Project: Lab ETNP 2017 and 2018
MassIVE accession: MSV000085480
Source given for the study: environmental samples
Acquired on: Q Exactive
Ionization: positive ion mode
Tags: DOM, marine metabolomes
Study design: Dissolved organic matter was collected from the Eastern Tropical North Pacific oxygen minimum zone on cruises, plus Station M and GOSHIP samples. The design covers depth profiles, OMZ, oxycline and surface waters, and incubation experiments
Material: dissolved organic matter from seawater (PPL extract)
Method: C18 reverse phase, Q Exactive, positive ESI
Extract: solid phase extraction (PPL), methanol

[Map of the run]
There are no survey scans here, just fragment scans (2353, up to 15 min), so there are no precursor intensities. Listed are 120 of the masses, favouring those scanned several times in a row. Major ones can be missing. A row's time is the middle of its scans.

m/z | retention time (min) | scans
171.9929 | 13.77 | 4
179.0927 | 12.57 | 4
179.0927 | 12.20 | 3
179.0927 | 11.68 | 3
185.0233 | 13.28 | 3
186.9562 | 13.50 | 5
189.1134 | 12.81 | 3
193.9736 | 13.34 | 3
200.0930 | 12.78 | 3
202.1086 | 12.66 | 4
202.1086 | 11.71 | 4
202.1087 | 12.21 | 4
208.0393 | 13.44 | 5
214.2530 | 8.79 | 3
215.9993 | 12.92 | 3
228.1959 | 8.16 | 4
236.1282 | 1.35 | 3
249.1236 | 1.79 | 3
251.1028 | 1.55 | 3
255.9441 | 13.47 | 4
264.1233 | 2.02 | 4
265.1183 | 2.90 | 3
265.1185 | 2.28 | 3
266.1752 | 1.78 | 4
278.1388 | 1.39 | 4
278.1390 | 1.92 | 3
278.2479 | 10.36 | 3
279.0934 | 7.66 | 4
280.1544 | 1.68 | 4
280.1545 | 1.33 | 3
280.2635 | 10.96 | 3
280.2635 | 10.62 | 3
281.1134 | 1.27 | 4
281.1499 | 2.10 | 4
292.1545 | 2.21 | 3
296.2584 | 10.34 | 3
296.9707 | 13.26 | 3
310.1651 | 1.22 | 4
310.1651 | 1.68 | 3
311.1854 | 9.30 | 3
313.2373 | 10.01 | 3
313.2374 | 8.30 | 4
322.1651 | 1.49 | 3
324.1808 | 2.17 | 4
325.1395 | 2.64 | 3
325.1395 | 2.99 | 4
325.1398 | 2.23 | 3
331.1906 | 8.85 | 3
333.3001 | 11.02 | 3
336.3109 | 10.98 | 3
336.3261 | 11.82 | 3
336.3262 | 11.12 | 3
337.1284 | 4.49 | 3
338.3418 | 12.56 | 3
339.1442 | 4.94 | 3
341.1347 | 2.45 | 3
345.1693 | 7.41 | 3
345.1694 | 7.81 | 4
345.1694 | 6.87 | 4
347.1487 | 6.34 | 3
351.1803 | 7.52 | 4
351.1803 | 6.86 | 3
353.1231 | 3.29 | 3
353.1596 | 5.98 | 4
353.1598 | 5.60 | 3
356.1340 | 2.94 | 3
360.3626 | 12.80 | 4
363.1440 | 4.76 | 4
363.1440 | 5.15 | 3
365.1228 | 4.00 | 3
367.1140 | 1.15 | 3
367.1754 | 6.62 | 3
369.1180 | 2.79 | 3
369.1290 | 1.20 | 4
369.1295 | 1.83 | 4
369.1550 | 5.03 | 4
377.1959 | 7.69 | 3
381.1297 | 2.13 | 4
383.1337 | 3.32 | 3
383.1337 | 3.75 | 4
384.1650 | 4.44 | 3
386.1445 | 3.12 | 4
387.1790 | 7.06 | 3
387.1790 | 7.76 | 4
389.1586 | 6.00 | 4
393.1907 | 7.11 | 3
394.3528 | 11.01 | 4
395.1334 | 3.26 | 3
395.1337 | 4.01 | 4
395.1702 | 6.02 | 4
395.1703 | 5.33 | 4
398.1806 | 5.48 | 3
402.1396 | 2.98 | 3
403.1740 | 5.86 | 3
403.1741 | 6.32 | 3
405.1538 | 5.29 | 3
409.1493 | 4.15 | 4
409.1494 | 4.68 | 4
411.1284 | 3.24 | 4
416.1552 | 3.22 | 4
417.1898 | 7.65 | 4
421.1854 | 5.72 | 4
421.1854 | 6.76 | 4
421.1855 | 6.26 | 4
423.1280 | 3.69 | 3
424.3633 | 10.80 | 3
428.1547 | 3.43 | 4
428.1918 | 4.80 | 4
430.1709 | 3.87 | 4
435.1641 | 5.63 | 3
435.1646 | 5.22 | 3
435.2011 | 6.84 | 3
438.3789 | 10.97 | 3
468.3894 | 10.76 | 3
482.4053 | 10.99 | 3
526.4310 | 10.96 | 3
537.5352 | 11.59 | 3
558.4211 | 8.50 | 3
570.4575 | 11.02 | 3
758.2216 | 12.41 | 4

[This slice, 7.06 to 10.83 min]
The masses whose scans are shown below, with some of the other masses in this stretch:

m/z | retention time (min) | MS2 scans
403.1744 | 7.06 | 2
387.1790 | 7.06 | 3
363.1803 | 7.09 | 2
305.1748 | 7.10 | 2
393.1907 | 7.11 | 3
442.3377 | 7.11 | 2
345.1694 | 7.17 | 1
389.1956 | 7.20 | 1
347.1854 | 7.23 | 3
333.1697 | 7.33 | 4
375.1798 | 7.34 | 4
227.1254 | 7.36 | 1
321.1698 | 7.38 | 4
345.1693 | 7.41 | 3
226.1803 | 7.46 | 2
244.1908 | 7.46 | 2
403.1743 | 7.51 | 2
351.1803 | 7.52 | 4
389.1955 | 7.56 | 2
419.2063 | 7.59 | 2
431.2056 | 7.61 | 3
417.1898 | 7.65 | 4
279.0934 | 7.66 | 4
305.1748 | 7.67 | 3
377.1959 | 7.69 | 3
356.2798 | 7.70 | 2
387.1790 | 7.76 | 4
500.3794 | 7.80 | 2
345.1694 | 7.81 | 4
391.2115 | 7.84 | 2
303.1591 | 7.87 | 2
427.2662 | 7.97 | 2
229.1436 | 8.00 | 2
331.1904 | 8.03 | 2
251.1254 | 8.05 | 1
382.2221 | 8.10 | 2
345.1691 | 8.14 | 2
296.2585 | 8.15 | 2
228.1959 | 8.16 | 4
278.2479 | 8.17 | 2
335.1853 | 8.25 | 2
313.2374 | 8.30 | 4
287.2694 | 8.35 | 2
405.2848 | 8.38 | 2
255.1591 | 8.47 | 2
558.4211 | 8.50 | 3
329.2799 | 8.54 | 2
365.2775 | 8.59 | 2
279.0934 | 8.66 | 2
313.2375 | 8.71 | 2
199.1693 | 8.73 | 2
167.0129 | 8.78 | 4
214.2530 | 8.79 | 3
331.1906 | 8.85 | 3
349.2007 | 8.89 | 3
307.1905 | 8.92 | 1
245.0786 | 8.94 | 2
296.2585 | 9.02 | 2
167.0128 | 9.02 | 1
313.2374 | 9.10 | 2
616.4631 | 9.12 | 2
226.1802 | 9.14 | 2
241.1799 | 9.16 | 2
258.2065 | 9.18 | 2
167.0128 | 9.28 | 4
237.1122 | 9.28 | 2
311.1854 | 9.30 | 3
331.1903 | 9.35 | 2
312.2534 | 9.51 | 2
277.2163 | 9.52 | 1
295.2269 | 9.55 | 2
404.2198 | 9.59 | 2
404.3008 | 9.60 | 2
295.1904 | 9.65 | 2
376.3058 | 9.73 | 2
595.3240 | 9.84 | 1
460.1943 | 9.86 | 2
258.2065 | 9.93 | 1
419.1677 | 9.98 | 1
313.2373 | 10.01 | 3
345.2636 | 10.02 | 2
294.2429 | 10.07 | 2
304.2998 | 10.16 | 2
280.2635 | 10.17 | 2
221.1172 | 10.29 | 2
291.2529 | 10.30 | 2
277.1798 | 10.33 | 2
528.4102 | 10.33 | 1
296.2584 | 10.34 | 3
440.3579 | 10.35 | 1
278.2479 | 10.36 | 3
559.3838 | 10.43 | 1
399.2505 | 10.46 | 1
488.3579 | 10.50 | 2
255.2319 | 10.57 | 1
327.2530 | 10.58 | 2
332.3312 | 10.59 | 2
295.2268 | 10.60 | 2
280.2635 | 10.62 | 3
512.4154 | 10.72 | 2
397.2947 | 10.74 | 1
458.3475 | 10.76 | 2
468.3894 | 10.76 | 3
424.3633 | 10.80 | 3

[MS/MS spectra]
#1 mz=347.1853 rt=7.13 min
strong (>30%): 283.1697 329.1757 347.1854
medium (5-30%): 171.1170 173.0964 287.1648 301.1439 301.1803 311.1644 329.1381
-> Ion formula C20H27O5+; adduct and structure open.
Fragment ions:
  347.1854 = C20H27O5+ precursor
  329.1757 = C20H25O4+
  311.1644 = C20H23O3+
  301.1803 = C19H25O3+
  301.1439 = C18H21O4+
  287.1648 = C18H23O3+
  283.1697 = C19H23O2+
  173.0964 = C12H13O+
  171.1170 = C13H15+

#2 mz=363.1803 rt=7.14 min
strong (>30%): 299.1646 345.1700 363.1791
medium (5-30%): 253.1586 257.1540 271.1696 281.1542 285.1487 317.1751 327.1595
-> Ion C20H27O6+, likely [M+H]+ of C20H26O6; structure open.
Fragment ions:
  363.1791 = C20H27O6+ precursor
  345.1700 = C20H25O5+
  327.1595 = C20H23O4+
  317.1751 = C19H25O4+
  299.1646 = C19H23O3+
  285.1487 = C18H21O3+
  281.1542 = C19H21O2+
  271.1696 = C18H23O2+
  257.1540 = C17H21O2+
  253.1586 = C18H21O+

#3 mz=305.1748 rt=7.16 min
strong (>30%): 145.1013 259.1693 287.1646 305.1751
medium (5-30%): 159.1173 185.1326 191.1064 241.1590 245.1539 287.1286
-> Ion formula C18H25O4+; adduct and structure open.
Fragment ions:
  305.1751 = C18H25O4+ precursor
  287.1646 = C18H23O3+
  259.1693 = C17H23O2+
  245.1539 = C16H21O2+
  241.1590 = C17H21O+
  191.1064 = C12H15O2+
  185.1326 = C14H17+
  159.1173 = C12H15+
  145.1013 = C11H13+

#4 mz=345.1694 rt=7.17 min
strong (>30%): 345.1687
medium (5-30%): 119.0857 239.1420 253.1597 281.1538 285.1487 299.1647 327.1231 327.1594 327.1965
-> Ion formula C20H25O5+; adduct and structure open.
Fragment ions:
  345.1687 = C20H25O5+ precursor
  327.1594 = C20H23O4+
  299.1647 = C19H23O3+
  285.1487 = C18H21O3+
  281.1538 = C19H21O2+
  253.1597 = C18H21O+
  119.0857 = C9H11+

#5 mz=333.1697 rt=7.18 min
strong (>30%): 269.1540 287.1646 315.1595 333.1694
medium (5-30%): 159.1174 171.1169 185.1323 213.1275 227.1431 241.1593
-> Ion formula C19H25O5+; adduct and structure open.
Fragment ions:
  333.1694 = C19H25O5+ precursor
  315.1595 = C19H23O4+
  287.1646 = C18H23O3+
  269.1540 = C18H21O2+
  241.1593 = C17H21O+
  227.1431 = C16H19O+
  213.1275 = C15H17O+
  185.1323 = C14H17+
  171.1169 = C13H15+
  159.1174 = C12H15+

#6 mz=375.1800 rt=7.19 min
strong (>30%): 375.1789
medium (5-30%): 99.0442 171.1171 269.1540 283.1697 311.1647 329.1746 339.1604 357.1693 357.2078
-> Ion formula C21H27O6+; adduct and structure open.
Fragment ions:
  375.1789 = C21H27O6+ precursor
  357.1693 = C21H25O5+
  329.1746 = C20H25O4+
  311.1647 = C20H23O3+
  283.1697 = C19H23O2+
  269.1540 = C18H21O2+
  171.1171 = C13H15+
  99.0442 = C5H7O2+

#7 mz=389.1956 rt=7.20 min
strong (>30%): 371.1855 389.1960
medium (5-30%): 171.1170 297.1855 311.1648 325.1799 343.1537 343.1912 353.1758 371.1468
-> Ion formula C22H29O6+; adduct and structure open.
Fragment ions:
  389.1960 = C22H29O6+ precursor
  371.1855 = C22H27O5+
  353.1758 = C22H25O4+
  343.1912 = C21H27O4+
  343.1537 = C20H23O5+
  325.1799 = C21H25O3+
  311.1648 = C20H23O3+
  297.1855 = C20H25O2+
  171.1170 = C13H15+

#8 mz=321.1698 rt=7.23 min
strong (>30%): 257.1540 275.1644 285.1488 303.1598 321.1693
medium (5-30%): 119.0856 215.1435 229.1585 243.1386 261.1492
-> Ion C18H25O5+, likely [M+H]+ of C18H24O5; structure open.
Fragment ions:
  321.1693 = C18H25O5+ precursor
  303.1598 = C18H23O4+
  285.1488 = C18H21O3+
  275.1644 = C17H23O3+
  261.1492 = C16H21O3+
  257.1540 = C17H21O2+
  243.1386 = C16H19O2+
  229.1585 = C16H21O+
  215.1435 = C15H19O+
  119.0856 = C9H11+

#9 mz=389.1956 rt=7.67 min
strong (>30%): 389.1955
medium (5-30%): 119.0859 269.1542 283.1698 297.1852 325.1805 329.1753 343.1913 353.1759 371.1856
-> Ion formula C22H29O6+; adduct and structure open.
Fragment ions:
  389.1955 = C22H29O6+ precursor
  371.1856 = C22H27O5+
  353.1759 = C22H25O4+
  343.1913 = C21H27O4+
  329.1753 = C20H25O4+
  325.1805 = C21H25O3+
  297.1852 = C20H25O2+
  283.1698 = C19H23O2+
  269.1542 = C18H21O2+
  119.0859 = C9H11+

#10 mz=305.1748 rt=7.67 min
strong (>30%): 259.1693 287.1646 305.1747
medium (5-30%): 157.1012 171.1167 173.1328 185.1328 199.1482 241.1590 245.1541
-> Ion formula C18H25O4+; adduct and structure open.
Fragment ions:
  305.1747 = C18H25O4+ precursor
  287.1646 = C18H23O3+
  259.1693 = C17H23O2+
  245.1541 = C16H21O2+
  241.1590 = C17H21O+
  199.1482 = C15H19+
  185.1328 = C14H17+
  173.1328 = C13H17+
  171.1167 = C13H15+
  157.1012 = C12H13+

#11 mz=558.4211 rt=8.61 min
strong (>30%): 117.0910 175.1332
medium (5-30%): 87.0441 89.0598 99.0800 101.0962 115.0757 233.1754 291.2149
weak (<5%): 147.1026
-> Tentatively PPG (9), CC(O)COC(C)COC(C)COC(C)COC(C)COC(C)COC(C)COC(C)COC(C)CO (C27H56O10, [M+NH4]+). Class: Organooxygen compounds.
Chance of each structure for C27H56O10 [M+NH4]+:
  PPG (9), CC(O)COC(C)COC(C)COC(C)COC(C)COC(C)COC(C)COC(C)COC(C)CO, p=65%
  something else, p=35%
Fragment ions:
  233.1754 = C12H25O4+
  175.1332 = C9H19O3+
  147.1026 = C7H15O3+
  117.0910 = C6H13O2+
  115.0757 = C6H11O2+
  101.0962 = C6H13O+
  99.0800 = C6H11O+
  89.0598 = C4H9O2+
  87.0441 = C4H7O2+

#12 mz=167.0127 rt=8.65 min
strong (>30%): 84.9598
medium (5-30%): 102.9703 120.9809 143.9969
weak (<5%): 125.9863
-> Reads as inorganic or metal-containing ion.

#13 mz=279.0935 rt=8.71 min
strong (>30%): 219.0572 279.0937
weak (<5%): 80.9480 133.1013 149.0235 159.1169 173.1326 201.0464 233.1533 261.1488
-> Ion formula C18H16OP+; adduct and structure open.

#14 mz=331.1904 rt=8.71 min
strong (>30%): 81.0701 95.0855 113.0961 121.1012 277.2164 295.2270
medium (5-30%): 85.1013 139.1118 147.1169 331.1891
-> Ion formula C20H27O4+; adduct and structure open.
Fragment ions:
  331.1891 = C20H27O4+ precursor
  147.1169 = C11H15+
  139.1118 = C9H15O+
  121.1012 = C9H13+
  113.0961 = C7H13O+
  95.0855 = C7H11+
  85.1013 = C6H13+
  81.0701 = C6H9+

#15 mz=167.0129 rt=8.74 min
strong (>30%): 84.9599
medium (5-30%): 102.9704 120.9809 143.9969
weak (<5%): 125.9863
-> Reads as inorganic or metal-containing ion.

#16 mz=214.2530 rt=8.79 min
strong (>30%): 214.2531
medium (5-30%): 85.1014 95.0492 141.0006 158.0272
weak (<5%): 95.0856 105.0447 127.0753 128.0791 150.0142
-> Best ion formula, uncertain: C14H32N+.

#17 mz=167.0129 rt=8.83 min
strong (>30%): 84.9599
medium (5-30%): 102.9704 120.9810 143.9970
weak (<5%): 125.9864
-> Reads as inorganic or metal-containing ion.

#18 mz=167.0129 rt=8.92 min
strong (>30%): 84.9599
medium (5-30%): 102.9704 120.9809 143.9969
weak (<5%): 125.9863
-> Reads as inorganic or metal-containing ion.

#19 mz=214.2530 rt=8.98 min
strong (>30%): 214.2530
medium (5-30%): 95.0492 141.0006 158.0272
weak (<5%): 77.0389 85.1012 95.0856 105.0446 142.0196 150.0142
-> Best ion formula, uncertain: C14H32N+.

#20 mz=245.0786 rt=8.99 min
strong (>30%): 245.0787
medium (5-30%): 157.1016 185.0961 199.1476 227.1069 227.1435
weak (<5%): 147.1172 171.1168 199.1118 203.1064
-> Best ion formula, uncertain: C12H14NaO4+.

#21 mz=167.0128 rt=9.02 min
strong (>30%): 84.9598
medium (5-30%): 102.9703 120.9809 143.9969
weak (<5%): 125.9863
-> Reads as inorganic or metal-containing ion.

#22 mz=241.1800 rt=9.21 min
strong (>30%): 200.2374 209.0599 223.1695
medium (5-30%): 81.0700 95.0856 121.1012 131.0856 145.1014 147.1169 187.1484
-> Ion formula C14H25O3+; adduct and structure open. Much of the strong signal is not assigned to this ion.

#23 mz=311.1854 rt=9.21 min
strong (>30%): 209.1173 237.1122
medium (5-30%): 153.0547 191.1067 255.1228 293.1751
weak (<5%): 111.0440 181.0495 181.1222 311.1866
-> Best ion formula, uncertain: C17H27O5+.
Fragment ions:
  311.1866 = C17H27O5+ precursor
  293.1751 = C17H25O4+
  255.1228 = C13H19O5+
  237.1122 = C13H17O4+
  209.1173 = C12H17O3+
  191.1067 = C12H15O2+
  181.0495 = C9H9O4+
  153.0547 = C8H9O3+
  111.0440 = C6H7O2+

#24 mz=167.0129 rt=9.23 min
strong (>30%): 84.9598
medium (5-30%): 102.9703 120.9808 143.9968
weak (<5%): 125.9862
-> Reads as inorganic or metal-containing ion.

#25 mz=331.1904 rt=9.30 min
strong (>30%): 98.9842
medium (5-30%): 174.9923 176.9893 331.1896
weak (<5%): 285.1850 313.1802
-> Ion formula C20H27O4+; adduct and structure open. This scan alone may not settle the call. Much of the strong signal is not assigned to this ion.

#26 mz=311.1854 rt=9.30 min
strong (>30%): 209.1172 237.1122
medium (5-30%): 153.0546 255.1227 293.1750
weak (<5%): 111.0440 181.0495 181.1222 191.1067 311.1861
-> Best ion formula, uncertain: C17H27O5+.
Fragment ions:
  311.1861 = C17H27O5+ precursor
  293.1750 = C17H25O4+
  255.1227 = C13H19O5+
  237.1122 = C13H17O4+
  209.1172 = C12H17O3+
  191.1067 = C12H15O2+
  181.0495 = C9H9O4+
  153.0546 = C8H9O3+
  111.0440 = C6H7O2+

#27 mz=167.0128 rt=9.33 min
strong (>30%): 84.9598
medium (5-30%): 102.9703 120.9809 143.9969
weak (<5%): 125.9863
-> Reads as inorganic or metal-containing ion.

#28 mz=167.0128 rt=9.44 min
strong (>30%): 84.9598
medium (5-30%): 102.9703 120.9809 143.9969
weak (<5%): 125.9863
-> Reads as inorganic or metal-containing ion.

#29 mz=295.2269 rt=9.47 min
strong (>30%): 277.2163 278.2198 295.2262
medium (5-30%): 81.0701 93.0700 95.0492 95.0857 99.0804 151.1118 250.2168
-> A weak lead: FA 18:3;O, C18H30O3, [M+H]+.
Fragment ions:
  295.2262 = C18H31O3+ precursor
  277.2163 = C18H29O2+
  151.1118 = C10H15O+
  99.0804 = C6H11O+
  95.0857 = C7H11+
  95.0492 = C6H7O+
  93.0700 = C7H9+
  81.0701 = C6H9+

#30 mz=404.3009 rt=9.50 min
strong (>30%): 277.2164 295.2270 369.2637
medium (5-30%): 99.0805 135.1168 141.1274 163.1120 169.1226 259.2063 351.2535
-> A weak lead: MG 18:2;O2, C21H38O6, [M+NH4]+.
Fragment ions:
  369.2637 = C21H37O5+
  351.2535 = C21H35O4+
  295.2270 = C18H31O3+
  277.2164 = C18H29O2+
  259.2063 = C18H27O+
  169.1226 = C10H17O2+
  163.1120 = C11H15O+
  141.1274 = C9H17O+
  135.1168 = C10H15+
  99.0805 = C6H11O+

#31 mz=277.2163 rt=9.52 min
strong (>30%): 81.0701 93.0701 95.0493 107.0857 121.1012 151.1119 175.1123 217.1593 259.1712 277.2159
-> Ion formula C18H29O2+; adduct and structure open.
Fragment ions:
  277.2159 = C18H29O2+ precursor
  217.1593 = C15H21O+
  175.1123 = C12H15O+
  151.1119 = C10H15O+
  121.1012 = C9H13+
  107.0857 = C8H11+
  95.0493 = C6H7O+
  93.0701 = C7H9+
  81.0701 = C6H9+

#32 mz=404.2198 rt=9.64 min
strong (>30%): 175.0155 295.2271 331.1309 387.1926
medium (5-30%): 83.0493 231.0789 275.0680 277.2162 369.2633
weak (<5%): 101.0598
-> Reads as metal adduct ion.

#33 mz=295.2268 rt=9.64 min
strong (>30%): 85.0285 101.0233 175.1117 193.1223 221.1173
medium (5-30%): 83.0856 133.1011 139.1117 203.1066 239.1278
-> Ion formula C18H31O3+; adduct and structure open. This scan alone may not settle the call.
Fragment ions:
  193.1223 = C12H17O2+
  139.1117 = C9H15O+
  133.1011 = C10H13+
  101.0233 = C4H5O3+
  85.0285 = C4H5O2+
  83.0856 = C6H11+

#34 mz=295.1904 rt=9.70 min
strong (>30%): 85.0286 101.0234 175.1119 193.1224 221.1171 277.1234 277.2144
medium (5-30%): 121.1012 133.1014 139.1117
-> Ion C17H27O4+, likely [M+H]+ of C17H26O4; structure open.
Fragment ions:
  221.1171 = C13H17O3+
  193.1224 = C12H17O2+
  175.1119 = C12H15O+
  139.1117 = C9H15O+
  133.1014 = C10H13+
  121.1012 = C9H13+
  101.0234 = C4H5O3+
  85.0286 = C4H5O2+

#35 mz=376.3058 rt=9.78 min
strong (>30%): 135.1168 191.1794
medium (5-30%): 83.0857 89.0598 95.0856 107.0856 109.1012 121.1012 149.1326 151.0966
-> Ion C20H42NO5+, likely [M+NH4]+ of C20H38O5; structure open.
Fragment ions:
  191.1794 = C14H23+
  151.0966 = C6H15O4+
  149.1326 = C11H17+
  135.1168 = C10H15+
  121.1012 = C9H13+
  109.1012 = C8H13+
  107.0856 = C8H11+
  95.0856 = C7H11+
  83.0857 = C6H11+

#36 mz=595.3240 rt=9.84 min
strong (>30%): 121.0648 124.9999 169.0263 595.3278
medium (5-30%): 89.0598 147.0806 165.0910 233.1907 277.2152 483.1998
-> Small ions: 165.0910 C10H13O2+, 121.0648 C8H9O+, 89.0598 C4H9O2+. Tentative formulas, best first: C28H52O11P+ 0.39; C33H48NaO8+ 0.27.

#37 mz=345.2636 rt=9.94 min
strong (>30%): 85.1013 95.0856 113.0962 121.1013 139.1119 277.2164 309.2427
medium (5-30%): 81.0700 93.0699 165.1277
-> A weak lead: FA 18:1;O3 methyl ester, C19H36O5, [M+H]+.
Fragment ions:
  309.2427 = C19H33O3+
  277.2164 = C18H29O2+
  165.1277 = C11H17O+
  139.1119 = C9H15O+
  121.1013 = C9H13+
  113.0962 = C7H13O+
  95.0856 = C7H11+
  93.0699 = C7H9+
  85.1013 = C6H13+
  81.0700 = C6H9+

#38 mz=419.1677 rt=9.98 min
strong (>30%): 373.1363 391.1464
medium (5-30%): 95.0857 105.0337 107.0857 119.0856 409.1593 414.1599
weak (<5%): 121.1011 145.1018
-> Small ions: 119.0856 C9H11+, 107.0857 C8H11+, 95.0857 C7H11+.

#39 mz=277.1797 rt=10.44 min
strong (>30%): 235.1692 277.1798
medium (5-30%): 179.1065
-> Ion C17H25O3+, likely [M+H]+ of C17H24O3; structure open.
Chance of each structure for C17H24O3 [M+H]+:
  (3,6-ditert-butyl-2-formylphenyl) acetate, CC(=O)Oc1c(C(C)(C)C)ccc(C(C)(C)C)c1C=O, p=9%
  (2,6-ditert-butyl-4-formylphenyl) acetate, CC(=O)Oc1c(C(C)(C)C)cc(C=O)cc1C(C)(C)C, p=4%
  CC(=O)OC=C1C=C(C(C)(C)C)C(=O)C(C(C)(C)C)=C1, p=3%
  something else, p=84%
Fragment ions:
  277.1798 = C17H25O3+ precursor
  235.1692 = C15H23O2+
  179.1065 = C11H15O2+

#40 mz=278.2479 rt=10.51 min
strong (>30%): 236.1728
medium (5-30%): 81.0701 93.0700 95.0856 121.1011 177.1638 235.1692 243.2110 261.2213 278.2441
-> Best ion formula, uncertain: C18H32NO+.

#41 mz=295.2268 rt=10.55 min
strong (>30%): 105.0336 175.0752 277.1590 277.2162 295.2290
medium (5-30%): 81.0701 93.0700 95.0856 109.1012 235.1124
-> Ion formula C18H31O3+; adduct and structure open.
Fragment ions:
  295.2290 = C18H31O3+ precursor
  277.2162 = C18H29O2+
  109.1012 = C8H13+
  105.0336 = C7H5O+
  95.0856 = C7H11+
  93.0700 = C7H9+
  81.0701 = C6H9+

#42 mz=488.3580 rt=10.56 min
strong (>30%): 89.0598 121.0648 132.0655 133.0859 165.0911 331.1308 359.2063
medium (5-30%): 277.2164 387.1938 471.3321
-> Best ion formula, uncertain: C26H50NO7+.
Fragment ions:
  471.3321 = C26H47O7+
  359.2063 = C18H31O7+
  165.0911 = C10H13O2+
  121.0648 = C8H9O+

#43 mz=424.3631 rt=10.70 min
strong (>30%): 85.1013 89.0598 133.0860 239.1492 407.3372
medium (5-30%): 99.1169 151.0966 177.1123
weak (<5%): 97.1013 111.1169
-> [M+NH4]+ of C22H46O6; probably Laureth-5, CCCCCCCCCCCCOCCOCCOCCOCCOCCO or a near isomer. Class: Organooxygen compounds.
Fragment ions:
  407.3372 = C22H47O6+
  239.1492 = C10H23O6+
  151.0966 = C6H15O4+
  111.1169 = C8H15+
  99.1169 = C7H15+
  97.1013 = C7H13+
  85.1013 = C6H13+

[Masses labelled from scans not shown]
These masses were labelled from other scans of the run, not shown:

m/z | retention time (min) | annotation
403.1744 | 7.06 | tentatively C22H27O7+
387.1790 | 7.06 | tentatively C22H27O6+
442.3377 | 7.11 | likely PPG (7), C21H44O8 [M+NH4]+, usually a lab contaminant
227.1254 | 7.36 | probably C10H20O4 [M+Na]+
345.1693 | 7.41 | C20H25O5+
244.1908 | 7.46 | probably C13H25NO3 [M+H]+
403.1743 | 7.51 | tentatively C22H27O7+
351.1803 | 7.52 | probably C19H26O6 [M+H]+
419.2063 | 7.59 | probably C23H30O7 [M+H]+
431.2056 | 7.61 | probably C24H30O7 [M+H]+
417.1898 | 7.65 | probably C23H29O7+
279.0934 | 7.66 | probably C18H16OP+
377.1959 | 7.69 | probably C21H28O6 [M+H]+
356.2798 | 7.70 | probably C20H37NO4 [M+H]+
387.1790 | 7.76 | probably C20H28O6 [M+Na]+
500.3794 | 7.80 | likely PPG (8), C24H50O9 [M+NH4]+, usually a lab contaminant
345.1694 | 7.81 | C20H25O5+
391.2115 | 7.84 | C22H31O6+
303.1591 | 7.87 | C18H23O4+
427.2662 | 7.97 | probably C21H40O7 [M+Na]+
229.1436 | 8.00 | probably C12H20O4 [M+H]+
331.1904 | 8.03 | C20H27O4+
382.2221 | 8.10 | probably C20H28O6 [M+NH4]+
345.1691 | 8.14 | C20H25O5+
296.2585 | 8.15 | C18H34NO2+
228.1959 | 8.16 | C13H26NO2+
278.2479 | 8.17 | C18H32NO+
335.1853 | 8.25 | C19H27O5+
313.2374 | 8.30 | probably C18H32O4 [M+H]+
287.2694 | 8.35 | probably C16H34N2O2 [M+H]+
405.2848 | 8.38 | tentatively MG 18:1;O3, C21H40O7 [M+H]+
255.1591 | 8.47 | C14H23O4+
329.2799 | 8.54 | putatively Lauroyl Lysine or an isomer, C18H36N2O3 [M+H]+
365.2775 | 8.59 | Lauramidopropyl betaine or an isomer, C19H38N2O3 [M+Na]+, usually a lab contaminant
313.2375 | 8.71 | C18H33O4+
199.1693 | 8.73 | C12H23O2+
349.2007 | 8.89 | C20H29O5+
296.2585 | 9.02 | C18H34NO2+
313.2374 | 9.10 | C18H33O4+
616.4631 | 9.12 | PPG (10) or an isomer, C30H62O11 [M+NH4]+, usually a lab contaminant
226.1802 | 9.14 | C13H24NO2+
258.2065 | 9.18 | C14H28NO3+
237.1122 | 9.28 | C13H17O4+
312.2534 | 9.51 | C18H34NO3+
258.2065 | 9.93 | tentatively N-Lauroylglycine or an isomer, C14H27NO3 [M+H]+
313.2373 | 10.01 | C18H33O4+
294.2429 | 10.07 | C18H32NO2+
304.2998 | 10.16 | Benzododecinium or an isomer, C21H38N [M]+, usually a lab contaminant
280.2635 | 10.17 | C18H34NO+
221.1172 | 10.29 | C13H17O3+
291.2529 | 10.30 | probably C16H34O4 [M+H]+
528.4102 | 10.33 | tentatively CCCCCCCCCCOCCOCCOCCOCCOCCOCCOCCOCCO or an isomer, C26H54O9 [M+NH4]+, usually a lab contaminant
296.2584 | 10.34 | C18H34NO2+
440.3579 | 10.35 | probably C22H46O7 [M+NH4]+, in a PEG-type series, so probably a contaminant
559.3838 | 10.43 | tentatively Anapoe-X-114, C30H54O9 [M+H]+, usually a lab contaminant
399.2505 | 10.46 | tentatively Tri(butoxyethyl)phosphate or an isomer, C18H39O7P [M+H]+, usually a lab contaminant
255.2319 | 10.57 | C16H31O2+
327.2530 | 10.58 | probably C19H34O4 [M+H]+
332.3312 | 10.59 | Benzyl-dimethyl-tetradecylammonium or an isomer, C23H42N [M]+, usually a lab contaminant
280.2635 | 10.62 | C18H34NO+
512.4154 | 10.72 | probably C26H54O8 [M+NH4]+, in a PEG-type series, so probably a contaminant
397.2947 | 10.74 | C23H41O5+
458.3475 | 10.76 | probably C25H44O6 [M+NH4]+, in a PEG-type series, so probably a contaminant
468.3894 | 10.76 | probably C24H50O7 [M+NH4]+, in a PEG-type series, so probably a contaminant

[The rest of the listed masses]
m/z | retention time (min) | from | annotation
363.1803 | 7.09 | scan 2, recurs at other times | probably C20H26O6 [M+H]+ (perhaps background, or a peak's tail)
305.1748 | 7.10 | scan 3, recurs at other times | C18H25O4+ (perhaps background, or a peak's tail)
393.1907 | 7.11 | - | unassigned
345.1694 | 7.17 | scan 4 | C20H25O5+
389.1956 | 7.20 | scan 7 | C22H29O6+
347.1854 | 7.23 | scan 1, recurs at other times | C20H27O5+ (perhaps background, or a peak's tail)
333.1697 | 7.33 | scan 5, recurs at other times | C19H25O5+ (perhaps background, or a peak's tail)
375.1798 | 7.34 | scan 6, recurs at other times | C21H27O6+ (perhaps background, or a peak's tail)
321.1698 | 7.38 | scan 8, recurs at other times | probably C18H24O5 [M+H]+ (perhaps background, or a peak's tail)
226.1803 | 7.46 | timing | probably [M+H-H2O]+ of the molecule that gives 244.1908 (C13H25NO3)
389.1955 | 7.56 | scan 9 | C22H29O6+
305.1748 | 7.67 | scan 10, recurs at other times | C18H25O4+ (perhaps background, or a peak's tail)
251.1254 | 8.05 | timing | probably [M+Na]+ of the molecule that gives 229.1436 (C12H20O4)
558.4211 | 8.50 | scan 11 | tentatively PPG (9), C27H56O10 [M+NH4]+, usually a lab contaminant
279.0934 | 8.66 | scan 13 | probably C18H16OP+
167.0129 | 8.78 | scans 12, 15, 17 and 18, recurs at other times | probably an inorganic or metal-containing ion (perhaps background, or a peak's tail)
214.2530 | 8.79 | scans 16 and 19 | tentatively C14H32N+
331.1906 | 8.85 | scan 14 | C20H27O4+
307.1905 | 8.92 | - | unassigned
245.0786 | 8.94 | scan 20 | tentatively C12H14NaO4+
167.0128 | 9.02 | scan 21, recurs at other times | probably an inorganic or metal-containing ion (perhaps background, or a peak's tail)
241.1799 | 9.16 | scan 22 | probably C14H25O3+ (the spectrum may be mixed)
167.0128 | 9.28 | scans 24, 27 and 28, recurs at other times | probably an inorganic or metal-containing ion (perhaps background, or a peak's tail)
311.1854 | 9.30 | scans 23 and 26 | tentatively C17H27O5+
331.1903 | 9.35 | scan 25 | probably C20H27O4+ (the spectrum may be mixed)
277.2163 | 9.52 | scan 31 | C18H29O2+
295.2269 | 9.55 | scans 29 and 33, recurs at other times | tentatively FA 18:3;O, C18H30O3 [M+H]+ (perhaps background, or a peak's tail)
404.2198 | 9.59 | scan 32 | probably a metal adduct ion
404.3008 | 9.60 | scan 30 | tentatively MG 18:2;O2, C21H38O6 [M+NH4]+
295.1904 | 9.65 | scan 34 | probably C17H26O4 [M+H]+
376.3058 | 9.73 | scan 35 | probably C20H38O5 [M+NH4]+
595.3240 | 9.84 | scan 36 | unassigned
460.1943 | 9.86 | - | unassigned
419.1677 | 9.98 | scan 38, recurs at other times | unassigned (perhaps background, or a peak's tail)
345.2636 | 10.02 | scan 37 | tentatively FA 18:1;O3 methyl ester, C19H36O5 [M+H]+
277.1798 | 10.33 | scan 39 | probably C17H24O3 [M+H]+
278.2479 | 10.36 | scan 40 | tentatively C18H32NO+
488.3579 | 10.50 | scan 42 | tentatively C26H50NO7+, in a PEG-type series, so probably a contaminant
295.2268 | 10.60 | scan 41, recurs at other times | C18H31O3+ (perhaps background, or a peak's tail)
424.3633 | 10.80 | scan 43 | likely Laureth-5 or an isomer, C22H46O6 [M+NH4]+, usually a lab contaminant

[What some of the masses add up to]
- At 7.46 min, 2 masses probably come from one molecule, C13H25NO3: 244.1908 [M+H]+ and 226.1803 [M+H-H2O]+.
- At 8.00 min, 2 masses probably come from one molecule, C12H20O4: 229.1436 [M+H]+ and 251.1254 [M+Na]+.